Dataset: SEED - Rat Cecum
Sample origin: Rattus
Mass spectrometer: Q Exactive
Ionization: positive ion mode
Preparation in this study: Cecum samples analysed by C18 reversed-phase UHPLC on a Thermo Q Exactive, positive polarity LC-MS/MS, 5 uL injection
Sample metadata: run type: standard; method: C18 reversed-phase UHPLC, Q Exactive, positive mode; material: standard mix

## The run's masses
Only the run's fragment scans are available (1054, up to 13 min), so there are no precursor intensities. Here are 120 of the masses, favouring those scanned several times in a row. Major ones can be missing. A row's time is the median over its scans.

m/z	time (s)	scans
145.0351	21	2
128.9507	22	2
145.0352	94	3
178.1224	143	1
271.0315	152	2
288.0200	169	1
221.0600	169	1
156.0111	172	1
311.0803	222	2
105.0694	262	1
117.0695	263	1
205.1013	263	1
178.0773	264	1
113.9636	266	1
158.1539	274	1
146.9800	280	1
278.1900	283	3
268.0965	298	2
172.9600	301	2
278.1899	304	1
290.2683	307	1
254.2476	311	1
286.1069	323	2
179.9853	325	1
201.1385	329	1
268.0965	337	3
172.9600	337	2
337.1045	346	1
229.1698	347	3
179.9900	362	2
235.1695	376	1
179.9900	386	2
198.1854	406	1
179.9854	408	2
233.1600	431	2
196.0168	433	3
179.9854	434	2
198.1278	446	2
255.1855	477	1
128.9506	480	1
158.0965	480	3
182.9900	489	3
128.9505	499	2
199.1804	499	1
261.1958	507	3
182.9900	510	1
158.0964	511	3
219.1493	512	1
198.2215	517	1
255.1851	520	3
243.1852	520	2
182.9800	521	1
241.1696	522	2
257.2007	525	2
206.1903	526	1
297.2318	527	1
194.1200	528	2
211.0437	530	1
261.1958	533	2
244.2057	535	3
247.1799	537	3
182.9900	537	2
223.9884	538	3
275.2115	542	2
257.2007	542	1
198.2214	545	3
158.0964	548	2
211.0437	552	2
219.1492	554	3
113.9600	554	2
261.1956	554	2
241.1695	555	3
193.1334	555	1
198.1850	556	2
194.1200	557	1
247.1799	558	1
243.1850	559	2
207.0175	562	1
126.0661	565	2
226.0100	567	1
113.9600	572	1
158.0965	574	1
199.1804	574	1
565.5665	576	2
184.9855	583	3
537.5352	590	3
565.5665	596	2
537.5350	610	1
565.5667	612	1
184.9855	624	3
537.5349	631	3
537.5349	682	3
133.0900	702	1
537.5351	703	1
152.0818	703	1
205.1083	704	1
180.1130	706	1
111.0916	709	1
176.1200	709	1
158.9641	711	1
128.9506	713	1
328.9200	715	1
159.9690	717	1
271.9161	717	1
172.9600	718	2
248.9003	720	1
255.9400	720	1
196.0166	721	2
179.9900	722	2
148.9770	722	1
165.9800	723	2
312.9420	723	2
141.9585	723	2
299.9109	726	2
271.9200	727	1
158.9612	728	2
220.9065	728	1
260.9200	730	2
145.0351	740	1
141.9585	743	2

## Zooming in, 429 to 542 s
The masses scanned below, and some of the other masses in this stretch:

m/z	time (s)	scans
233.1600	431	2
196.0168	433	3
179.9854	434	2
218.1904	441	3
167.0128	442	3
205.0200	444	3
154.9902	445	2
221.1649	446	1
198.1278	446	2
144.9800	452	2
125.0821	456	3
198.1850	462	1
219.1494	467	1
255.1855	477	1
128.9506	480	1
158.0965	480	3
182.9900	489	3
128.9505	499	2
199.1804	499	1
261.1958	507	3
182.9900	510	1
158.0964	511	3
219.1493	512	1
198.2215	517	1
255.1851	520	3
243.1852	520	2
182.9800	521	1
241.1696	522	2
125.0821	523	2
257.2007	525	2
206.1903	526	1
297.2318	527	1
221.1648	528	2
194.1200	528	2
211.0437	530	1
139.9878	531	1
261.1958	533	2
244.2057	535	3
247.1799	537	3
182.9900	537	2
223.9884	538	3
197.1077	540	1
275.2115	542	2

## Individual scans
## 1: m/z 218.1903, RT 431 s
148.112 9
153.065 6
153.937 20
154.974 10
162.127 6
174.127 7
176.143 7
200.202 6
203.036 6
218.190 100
Tentative composition C15H24N+. This scan alone may not settle the call.

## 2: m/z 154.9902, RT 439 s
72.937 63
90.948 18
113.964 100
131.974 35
Likely inorganic or metal-containing ion. (p = 0.80)

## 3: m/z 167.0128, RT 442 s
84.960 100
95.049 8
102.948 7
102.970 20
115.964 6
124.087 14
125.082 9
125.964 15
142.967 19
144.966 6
Likely inorganic or metal-containing ion. (p = 0.80)

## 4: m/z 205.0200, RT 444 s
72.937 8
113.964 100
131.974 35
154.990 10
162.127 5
Likely inorganic or metal-containing ion. (p = 0.80)

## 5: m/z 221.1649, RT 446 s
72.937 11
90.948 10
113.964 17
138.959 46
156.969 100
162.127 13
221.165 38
Likely inorganic or metal-containing ion. (p = 0.80)

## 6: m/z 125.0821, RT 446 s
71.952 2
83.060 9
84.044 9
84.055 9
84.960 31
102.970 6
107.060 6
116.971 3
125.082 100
C5H9N4+; most likely C5H8N4 as [M+H]+. No structure assigned.

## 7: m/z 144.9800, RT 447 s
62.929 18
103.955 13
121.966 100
Likely inorganic or metal-containing ion. This scan alone may not settle the call. (p = 0.78)

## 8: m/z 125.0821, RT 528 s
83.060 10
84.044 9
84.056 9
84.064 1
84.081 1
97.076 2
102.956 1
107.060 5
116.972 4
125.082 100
Tentative composition C5H9N4+.

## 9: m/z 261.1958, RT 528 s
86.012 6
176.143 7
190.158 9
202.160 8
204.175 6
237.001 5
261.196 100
Tentative composition C16H25N2O+. (p = 0.84).
Structure candidates for C16H24N2O [M+H]+, most likely first:
CC1CC2CC3=C(CCC(=O)N3)C3(C1)NCCCC23: 0.05
1'-cyclopropylspiro[adamantane-2,6'-piperazine]-2'-one, O=C1CNCC2(C3CC4CC(C3)CC2C4)N1C1CC1: 0.05
CC1CC2CC(=O)C3C4CCN5CCCC23C5(C1)N4 (in silico): 0.03
not listed: 0.87
Fragment ions:
176.143: C12H18N+
190.158: C13H20N+
202.160: C14H20N+
204.175: C14H22N+
261.196: precursor

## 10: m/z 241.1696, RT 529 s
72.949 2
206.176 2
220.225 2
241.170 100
Tentative composition C16H21N2+.

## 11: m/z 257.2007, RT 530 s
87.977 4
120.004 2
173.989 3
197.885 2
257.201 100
Tentative composition C17H25N2+. This ion alone may not settle the call.

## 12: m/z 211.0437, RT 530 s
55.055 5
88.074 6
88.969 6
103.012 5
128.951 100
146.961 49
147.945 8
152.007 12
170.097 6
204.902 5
Likely inorganic or metal-containing ion. (p = 0.80)

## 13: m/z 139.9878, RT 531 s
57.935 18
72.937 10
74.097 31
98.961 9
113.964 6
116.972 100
Likely inorganic or metal-containing ion. (p = 0.80)

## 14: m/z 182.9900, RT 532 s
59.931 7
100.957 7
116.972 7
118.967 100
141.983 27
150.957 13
Likely inorganic or metal-containing ion. (p = 0.80)

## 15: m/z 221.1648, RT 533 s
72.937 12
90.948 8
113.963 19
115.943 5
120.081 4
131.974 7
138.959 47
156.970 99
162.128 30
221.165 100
Likely inorganic or metal-containing ion. (p = 0.80)

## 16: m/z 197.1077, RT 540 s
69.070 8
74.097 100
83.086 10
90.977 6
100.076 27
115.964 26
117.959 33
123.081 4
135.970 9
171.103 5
Unassigned.

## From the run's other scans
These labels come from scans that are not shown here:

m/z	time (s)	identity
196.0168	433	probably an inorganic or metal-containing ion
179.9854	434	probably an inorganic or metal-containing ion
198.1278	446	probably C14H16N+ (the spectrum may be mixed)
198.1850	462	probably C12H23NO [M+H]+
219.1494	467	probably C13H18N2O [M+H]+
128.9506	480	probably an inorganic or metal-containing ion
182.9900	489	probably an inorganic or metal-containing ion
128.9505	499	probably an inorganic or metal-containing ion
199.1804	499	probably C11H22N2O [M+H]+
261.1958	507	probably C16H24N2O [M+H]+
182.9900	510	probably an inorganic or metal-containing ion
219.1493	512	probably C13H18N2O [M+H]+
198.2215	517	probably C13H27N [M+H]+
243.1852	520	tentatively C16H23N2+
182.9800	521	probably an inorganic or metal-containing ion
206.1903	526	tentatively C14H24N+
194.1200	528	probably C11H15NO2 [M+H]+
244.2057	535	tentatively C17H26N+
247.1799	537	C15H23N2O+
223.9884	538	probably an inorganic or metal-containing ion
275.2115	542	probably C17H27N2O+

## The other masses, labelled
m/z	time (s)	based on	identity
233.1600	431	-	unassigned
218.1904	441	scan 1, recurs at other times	tentatively C15H24N+ (perhaps background, or a peak's tail)
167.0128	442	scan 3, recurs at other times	probably an inorganic or metal-containing ion (perhaps background, or a peak's tail)
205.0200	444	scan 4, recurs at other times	probably an inorganic or metal-containing ion (perhaps background, or a peak's tail)
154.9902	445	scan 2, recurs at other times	probably an inorganic or metal-containing ion (perhaps background, or a peak's tail)
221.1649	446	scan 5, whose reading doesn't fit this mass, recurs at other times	unassigned (perhaps background, or a peak's tail)
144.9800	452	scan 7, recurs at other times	probably an inorganic or metal-containing ion (perhaps background, or a peak's tail)
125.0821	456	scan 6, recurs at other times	probably C5H8N4 [M+H]+ (perhaps background, or a peak's tail)
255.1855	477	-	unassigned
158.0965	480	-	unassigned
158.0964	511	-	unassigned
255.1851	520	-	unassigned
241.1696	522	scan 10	tentatively C16H21N2+
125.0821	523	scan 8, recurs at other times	tentatively C5H9N4+ (perhaps background, or a peak's tail)
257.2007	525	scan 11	tentatively C17H25N2+
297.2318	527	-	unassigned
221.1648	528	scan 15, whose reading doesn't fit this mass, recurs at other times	unassigned (perhaps background, or a peak's tail)
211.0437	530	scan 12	probably an inorganic or metal-containing ion
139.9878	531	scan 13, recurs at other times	probably an inorganic or metal-containing ion (perhaps background, or a peak's tail)
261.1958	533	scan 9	tentatively C16H25N2O+
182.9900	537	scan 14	probably an inorganic or metal-containing ion
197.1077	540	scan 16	unassigned